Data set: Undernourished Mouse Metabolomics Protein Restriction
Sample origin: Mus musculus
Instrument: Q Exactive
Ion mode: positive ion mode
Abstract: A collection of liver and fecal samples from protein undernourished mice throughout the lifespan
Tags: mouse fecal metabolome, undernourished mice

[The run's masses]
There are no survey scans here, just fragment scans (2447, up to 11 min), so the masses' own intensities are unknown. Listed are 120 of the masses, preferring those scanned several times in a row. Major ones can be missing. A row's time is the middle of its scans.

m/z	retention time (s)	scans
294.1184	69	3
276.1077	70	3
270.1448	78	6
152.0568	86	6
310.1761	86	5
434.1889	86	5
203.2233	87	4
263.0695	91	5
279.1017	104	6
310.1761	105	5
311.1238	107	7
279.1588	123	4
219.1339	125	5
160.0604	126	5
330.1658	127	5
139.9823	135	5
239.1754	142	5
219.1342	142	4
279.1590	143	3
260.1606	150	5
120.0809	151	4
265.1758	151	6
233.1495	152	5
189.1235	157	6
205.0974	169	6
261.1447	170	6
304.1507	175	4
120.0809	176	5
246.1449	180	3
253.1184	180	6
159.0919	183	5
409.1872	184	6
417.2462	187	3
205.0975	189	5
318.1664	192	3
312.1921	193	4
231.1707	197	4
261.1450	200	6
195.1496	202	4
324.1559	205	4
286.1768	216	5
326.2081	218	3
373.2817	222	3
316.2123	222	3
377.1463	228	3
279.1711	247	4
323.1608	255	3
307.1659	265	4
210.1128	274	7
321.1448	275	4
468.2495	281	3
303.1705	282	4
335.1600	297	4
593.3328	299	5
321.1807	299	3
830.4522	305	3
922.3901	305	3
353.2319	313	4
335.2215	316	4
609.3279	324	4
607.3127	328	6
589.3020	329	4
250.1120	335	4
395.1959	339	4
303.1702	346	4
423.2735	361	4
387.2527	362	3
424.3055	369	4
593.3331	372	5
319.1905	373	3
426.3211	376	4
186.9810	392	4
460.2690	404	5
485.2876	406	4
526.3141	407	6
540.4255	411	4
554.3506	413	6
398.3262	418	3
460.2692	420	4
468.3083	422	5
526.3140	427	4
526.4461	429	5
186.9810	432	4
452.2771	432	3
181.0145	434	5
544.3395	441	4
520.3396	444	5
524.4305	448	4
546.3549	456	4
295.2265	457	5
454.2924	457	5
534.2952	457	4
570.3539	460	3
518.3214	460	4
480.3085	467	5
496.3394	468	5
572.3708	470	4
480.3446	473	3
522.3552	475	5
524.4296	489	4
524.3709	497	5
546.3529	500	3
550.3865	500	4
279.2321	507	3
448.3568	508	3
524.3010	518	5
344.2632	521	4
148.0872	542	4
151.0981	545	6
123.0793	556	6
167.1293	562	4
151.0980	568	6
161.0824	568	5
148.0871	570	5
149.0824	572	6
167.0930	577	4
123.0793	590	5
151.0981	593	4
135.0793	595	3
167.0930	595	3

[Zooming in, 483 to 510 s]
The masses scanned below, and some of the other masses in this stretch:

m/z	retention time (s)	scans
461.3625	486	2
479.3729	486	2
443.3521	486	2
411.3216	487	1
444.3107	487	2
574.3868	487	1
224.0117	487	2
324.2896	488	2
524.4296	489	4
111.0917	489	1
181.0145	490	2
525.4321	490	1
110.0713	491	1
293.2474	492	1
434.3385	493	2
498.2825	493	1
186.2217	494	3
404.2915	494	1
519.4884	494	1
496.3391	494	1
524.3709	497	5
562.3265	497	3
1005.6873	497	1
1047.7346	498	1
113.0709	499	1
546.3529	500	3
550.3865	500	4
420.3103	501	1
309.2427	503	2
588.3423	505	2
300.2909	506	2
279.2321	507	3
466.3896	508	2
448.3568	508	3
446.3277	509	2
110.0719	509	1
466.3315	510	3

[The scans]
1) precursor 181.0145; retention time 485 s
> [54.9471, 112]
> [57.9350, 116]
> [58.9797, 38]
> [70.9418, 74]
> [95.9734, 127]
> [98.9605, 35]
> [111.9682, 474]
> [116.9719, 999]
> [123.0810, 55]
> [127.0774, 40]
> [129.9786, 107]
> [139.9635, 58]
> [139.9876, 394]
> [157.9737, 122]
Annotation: Reads as inorganic or metal-containing ion.

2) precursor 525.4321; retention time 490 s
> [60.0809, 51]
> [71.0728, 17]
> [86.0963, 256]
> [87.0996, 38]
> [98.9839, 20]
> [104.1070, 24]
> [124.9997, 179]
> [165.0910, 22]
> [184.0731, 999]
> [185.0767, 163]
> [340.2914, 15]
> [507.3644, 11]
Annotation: By mass alone: 86.0963 C5H12N+, 60.0809 C3H10N+. No confident formula. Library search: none.

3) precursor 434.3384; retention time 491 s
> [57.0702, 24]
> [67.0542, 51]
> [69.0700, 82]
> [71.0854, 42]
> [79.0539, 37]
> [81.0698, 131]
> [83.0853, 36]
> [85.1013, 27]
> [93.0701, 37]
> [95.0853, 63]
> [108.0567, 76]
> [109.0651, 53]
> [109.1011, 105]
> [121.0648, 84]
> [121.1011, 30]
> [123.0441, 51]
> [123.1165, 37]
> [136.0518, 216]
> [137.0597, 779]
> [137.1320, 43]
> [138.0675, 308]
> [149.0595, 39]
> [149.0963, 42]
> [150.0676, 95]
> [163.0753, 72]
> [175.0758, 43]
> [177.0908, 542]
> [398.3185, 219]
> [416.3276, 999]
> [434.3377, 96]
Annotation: Neutral losses: H2O to 416.3276, 2 H2O to 398.3185. Formula candidates: C25H44N3O3+ 0.65; C23H49NO4P+ 0.29. If right, neutral C25H43N3O3, [M+H]+. If C25H44N3O3+: assigned product ions: 416.3276 C25H42N3O2+, 177.0908 C11H13O2+, 175.0758 C11H11O2+, 163.0753 C10H11O2+, 149.0963 C10H13O+, 137.1320 C10H17+, 137.0597 C8H9O2+, 123.0441 C7H7O2+, 121.0648 C8H9O+, 109.1011 C8H13+, 109.0651 C7H9O+, 95.0853 C7H11+, 81.0698 C6H9+, 71.0854 C5H11+, 69.0700 C5H9+, 67.0542 C5H7+. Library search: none.

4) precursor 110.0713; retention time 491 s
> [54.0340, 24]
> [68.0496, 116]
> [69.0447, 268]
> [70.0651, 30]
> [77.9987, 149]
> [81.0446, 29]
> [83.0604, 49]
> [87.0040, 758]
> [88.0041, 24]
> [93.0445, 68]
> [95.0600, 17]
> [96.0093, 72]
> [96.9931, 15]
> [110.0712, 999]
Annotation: Best ion formula, uncertain: C5H8N3+.

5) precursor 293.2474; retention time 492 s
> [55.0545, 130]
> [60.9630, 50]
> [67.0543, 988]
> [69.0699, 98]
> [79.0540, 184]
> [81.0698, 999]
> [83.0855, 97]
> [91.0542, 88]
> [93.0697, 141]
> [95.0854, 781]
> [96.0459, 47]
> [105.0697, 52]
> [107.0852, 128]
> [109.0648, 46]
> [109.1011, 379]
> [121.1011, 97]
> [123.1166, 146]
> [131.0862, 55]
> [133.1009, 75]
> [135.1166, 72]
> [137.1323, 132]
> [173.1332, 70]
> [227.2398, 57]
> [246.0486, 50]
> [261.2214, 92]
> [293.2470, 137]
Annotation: A weak lead: FA 18:3 methyl ester, C19H32O2, [M+H]+.
Peaks:
  293.2470 precursor
  261.2214 C18H29O+
  137.1323 C10H17+
  135.1166 C10H15+
  133.1009 C10H13+
  131.0862 C10H11+
  123.1166 C9H15+
  121.1011 C9H13+
  109.1011 C8H13+
  109.0648 C7H9O+
  107.0852 C8H11+
  105.0697 C8H9+
  95.0854 C7H11+
  93.0697 C7H9+
  91.0542 C7H7+
  83.0855 C6H11+
  81.0698 C6H9+
  79.0540 C6H7+
  69.0699 C5H9+
  67.0543 C5H7+
  55.0545 C4H7+

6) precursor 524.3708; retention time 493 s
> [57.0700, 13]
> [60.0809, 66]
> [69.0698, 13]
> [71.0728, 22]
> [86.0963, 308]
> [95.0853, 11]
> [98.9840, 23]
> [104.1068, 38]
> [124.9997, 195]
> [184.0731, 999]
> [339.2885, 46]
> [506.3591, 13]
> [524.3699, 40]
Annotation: lysophosphatidylcholine; LPC 18:0; C26H54NO7P; [M+H]+.
Peaks:
  524.3699 precursor
  339.2885 C21H39O3+
  184.0731 C5H15NO4P+
  124.9997 C2H6O4P+
  86.0963 C5H12N+
  60.0809 C3H10N+

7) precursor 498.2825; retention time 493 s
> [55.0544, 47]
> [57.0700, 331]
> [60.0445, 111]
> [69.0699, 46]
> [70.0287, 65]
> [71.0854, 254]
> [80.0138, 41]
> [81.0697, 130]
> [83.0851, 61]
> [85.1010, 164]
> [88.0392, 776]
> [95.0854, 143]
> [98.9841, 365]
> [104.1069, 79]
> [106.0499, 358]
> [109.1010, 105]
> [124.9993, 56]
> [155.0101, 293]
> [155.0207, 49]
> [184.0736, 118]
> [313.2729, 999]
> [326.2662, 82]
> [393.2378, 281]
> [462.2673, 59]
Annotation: A weak lead: LPS 16:0, C22H44NO9P, [M+H]+.
Peaks:
  313.2729 C19H37O3+
  184.0736 C5H15NO4P+
  155.0101 C3H8O5P+
  124.9993 C2H6O4P+
  109.1010 C8H13+
  106.0499 C3H8NO3+
  104.1069 C5H14NO+
  98.9841 H4O4P+
  95.0854 C7H11+
  88.0392 C3H6NO2+
  85.1010 C6H13+
  83.0851 C6H11+
  81.0697 C6H9+
  80.0138 C4H2NO+
  71.0854 C5H11+
  70.0287 C3H4NO+
  69.0699 C5H9+
  60.0445 C2H6NO+
  57.0700 C4H9+
  55.0544 C4H7+

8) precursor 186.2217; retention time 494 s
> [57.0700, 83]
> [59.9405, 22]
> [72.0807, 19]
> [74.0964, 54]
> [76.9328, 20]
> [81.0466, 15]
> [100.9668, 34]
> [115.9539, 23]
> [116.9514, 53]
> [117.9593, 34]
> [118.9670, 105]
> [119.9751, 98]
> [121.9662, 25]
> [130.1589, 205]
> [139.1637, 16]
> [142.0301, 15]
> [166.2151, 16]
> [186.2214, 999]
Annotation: Ion formula C12H28N+; adduct and structure open.

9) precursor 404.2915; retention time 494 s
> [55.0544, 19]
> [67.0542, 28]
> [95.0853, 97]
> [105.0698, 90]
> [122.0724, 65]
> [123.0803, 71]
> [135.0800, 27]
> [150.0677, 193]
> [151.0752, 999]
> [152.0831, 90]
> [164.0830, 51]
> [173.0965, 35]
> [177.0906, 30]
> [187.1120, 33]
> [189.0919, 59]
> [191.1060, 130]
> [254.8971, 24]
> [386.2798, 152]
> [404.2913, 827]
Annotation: Neutral losses: H2O to 386.2798. Formula candidates: C23H38N3O3+ 0.52; C21H43NO4P+ 0.45. If right, neutral C23H37N3O3, [M+H]+. If C23H38N3O3+: peaks explained: 386.2798 C23H36N3O2+, 191.1060 C12H15O2+, 151.0752 C9H11O2+, 123.0803 C8H11O+, 105.0698 C8H9+, 95.0853 C7H11+. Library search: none.

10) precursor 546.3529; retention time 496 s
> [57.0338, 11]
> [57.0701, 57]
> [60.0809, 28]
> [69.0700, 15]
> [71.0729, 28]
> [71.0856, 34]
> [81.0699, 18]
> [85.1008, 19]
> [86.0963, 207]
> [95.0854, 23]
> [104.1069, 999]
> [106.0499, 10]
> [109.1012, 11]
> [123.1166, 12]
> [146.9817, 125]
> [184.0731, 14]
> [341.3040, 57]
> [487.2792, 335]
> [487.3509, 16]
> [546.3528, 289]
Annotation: Comes out with scan 6, and together they fit one molecule, C26H54NO7P, as [M+H]+ there and [M+Na]+ here. The ion is then C26H54NNaO7P+.
Peaks:
  546.3528 precursor
  487.2792 C23H45NaO7P+
  341.3040 C21H41O3+
  146.9817 C2H5NaO4P+
  104.1069 C5H14NO+
  86.0963 C5H12N+
  57.0701 C4H9+

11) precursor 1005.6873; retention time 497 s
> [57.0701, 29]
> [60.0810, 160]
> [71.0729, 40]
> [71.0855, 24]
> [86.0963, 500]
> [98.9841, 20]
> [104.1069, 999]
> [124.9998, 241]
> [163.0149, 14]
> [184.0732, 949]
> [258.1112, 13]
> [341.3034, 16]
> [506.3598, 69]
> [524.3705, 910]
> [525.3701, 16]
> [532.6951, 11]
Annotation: By mass alone: 104.1069 C5H14NO+, 86.0963 C5H12N+, 60.0810 C3H10N+. No confident formula. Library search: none.

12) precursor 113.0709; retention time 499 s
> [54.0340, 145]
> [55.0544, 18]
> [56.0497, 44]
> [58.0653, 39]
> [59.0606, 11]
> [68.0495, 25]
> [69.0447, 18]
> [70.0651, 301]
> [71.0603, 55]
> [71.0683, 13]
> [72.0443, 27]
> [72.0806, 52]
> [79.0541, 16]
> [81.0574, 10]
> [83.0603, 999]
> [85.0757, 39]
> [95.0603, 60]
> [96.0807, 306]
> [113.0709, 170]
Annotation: Ion C5H9N2O+, likely [M+H]+ of C5H8N2O; structure open.
Peaks:
  113.0709 precursor
  95.0603 C5H7N2+
  83.0603 C4H7N2+
  71.0603 C3H7N2+
  70.0651 C4H8N+
  56.0497 C3H6N+
  54.0340 C3H4N+

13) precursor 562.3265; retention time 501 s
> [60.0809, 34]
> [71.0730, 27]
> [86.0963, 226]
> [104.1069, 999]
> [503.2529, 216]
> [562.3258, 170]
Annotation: Elutes with scan 6, and the two masses fit one molecule, C26H54NO7P, as [M+H]+ there and [M+K]+ here. A weak lead: LPC 18:0, C26H54NO7P, [M+K]+.
Peaks:
  562.3258 precursor
  503.2529 C23H45KO7P+
  104.1069 C5H14NO+
  86.0963 C5H12N+

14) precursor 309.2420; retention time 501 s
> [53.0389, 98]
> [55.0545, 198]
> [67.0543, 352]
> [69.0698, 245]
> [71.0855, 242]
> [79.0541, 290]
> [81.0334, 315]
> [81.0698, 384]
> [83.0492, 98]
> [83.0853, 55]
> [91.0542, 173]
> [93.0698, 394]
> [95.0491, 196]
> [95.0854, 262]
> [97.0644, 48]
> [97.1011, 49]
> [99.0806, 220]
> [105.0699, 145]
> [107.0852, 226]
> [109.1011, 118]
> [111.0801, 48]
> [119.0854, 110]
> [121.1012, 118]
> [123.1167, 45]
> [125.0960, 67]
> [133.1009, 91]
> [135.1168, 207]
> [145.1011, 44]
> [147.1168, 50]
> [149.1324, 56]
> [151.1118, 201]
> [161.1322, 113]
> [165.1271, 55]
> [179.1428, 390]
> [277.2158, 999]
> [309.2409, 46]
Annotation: Probably FA 18:3;O methyl ester, C19H32O3, as [M+H]+.
Peaks:
  309.2409 precursor
  277.2158 C18H29O2+
  179.1428 C12H19O+
  165.1271 C11H17O+
  161.1322 C12H17+
  151.1118 C10H15O+
  149.1324 C11H17+
  147.1168 C11H15+
  145.1011 C11H13+
  135.1168 C10H15+
  133.1009 C10H13+
  125.0960 C8H13O+
  123.1167 C9H15+
  121.1012 C9H13+
  119.0854 C9H11+
  111.0801 C7H11O+
  109.1011 C8H13+
  107.0852 C8H11+
  105.0699 C8H9+
  99.0806 C6H11O+
  97.1011 C7H13+
  97.0644 C6H9O+
  95.0854 C7H11+
  95.0491 C6H7O+
  93.0698 C7H9+
  91.0542 C7H7+
  83.0853 C6H11+
  83.0492 C5H7O+
  81.0698 C6H9+
  81.0334 C5H5O+
  79.0541 C6H7+
  71.0855 C5H11+
  69.0698 C5H9+
  67.0543 C5H7+
  55.0545 C4H7+
  53.0389 C4H5+

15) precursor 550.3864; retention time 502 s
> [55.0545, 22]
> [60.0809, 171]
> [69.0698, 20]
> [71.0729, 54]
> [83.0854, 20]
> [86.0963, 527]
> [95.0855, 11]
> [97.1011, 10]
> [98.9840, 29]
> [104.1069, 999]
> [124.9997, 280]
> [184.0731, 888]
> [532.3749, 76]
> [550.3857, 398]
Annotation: [M+H]+ of LPC 20:1, C28H56NO7P (rule-based lipid annotation). Double-bond position and branching are not determined.
Peaks:
  550.3857 precursor
  532.3749 C28H55NO6P+
  184.0731 C5H15NO4P+
  124.9997 C2H6O4P+
  104.1069 C5H14NO+
  86.0963 C5H12N+
  60.0809 C3H10N+

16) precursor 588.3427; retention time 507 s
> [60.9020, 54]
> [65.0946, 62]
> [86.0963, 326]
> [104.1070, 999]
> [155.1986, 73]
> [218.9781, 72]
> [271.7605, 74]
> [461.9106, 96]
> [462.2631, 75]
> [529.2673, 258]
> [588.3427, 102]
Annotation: Comes out with scan 15, and the two masses fit one molecule, C28H56NO7P, as [M+H]+ there and [M+K]+ here. Probably LPC 20:1, C28H56NO7P, as [M+K]+. Another ion of the same compound would help confirm this.
Peaks:
  588.3427 precursor
  529.2673 C25H47KO7P+
  104.1070 C5H14NO+
  86.0963 C5H12N+

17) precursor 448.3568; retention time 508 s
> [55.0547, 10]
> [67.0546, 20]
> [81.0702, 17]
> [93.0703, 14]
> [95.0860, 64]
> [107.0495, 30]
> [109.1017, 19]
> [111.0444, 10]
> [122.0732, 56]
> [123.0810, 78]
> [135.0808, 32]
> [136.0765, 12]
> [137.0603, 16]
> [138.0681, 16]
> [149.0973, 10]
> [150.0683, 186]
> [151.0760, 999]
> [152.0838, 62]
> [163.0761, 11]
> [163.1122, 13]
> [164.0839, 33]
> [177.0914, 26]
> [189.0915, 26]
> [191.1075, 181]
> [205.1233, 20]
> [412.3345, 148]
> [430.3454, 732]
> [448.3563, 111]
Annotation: Neutral losses: H2O to 430.3454, 2 H2O to 412.3345. By mass alone: 151.0760 C9H11O2+, 123.0810 C8H11O+, 95.0860 C7H11+. No confident formula. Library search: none.

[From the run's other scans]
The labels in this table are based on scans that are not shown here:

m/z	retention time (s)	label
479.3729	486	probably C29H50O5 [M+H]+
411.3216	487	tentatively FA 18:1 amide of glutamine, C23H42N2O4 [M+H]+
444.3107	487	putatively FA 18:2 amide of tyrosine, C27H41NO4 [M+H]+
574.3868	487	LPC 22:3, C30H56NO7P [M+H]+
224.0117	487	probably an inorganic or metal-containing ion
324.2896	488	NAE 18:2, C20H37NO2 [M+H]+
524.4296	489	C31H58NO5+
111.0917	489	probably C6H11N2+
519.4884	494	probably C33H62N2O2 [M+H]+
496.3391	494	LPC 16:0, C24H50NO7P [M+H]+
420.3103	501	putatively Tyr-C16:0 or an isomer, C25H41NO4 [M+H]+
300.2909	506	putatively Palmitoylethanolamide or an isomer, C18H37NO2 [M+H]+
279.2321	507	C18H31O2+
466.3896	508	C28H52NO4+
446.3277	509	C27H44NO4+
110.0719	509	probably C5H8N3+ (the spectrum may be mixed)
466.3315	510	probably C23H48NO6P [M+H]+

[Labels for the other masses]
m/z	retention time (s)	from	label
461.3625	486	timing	probably [M+H-H2O]+ of the molecule that gives 479.3729 (C29H50O5)
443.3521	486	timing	probably [M+H-2H2O]+ of the molecule that gives 479.3729 (C29H50O5)
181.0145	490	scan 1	probably an inorganic or metal-containing ion
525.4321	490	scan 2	unassigned
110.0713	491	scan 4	tentatively C5H8N3+
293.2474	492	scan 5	tentatively FA 18:3 methyl ester, C19H32O2 [M+H]+
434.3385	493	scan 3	unassigned
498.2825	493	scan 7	tentatively LPS 16:0, C22H44NO9P [M+H]+
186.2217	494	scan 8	probably C12H28N+
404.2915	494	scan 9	unassigned
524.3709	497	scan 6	LPC 18:0, C26H54NO7P [M+H]+
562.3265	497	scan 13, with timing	probably [M+K]+ of the molecule that gives 524.3709 (LPC 18:0)
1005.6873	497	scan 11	unassigned
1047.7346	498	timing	probably [2M+H]+ of the molecule that gives 524.3709 (LPC 18:0)
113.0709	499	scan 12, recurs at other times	probably C5H8N2O [M+H]+ (perhaps background, or a peak's tail)
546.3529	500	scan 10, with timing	probably [M+Na]+ of the molecule that gives 524.3709 (LPC 18:0)
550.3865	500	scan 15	LPC 20:1, C28H56NO7P [M+H]+
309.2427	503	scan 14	likely FA 18:3;O methyl ester, C19H32O3 [M+H]+
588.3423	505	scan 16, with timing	probably [M+K]+ of the molecule that gives 550.3865 (LPC 20:1)
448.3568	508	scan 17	unassigned

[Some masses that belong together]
- At 486 s, 3 masses probably come from one molecule, C29H50O5: 479.3729 [M+H]+, 461.3625 [M+H-H2O]+ and 443.3521 [M+H-2H2O]+.
- At 497 s, 4 masses probably come from one molecule, LPC 18:0 (C26H54NO7P): 524.3709 [M+H]+, 546.3529 [M+Na]+, 562.3265 [M+K]+ and 1047.7346 [2M+H]+.
- At 500 s, 2 masses probably come from one molecule, LPC 20:1 (C28H56NO7P): 550.3865 [M+H]+ and 588.3423 [M+K]+.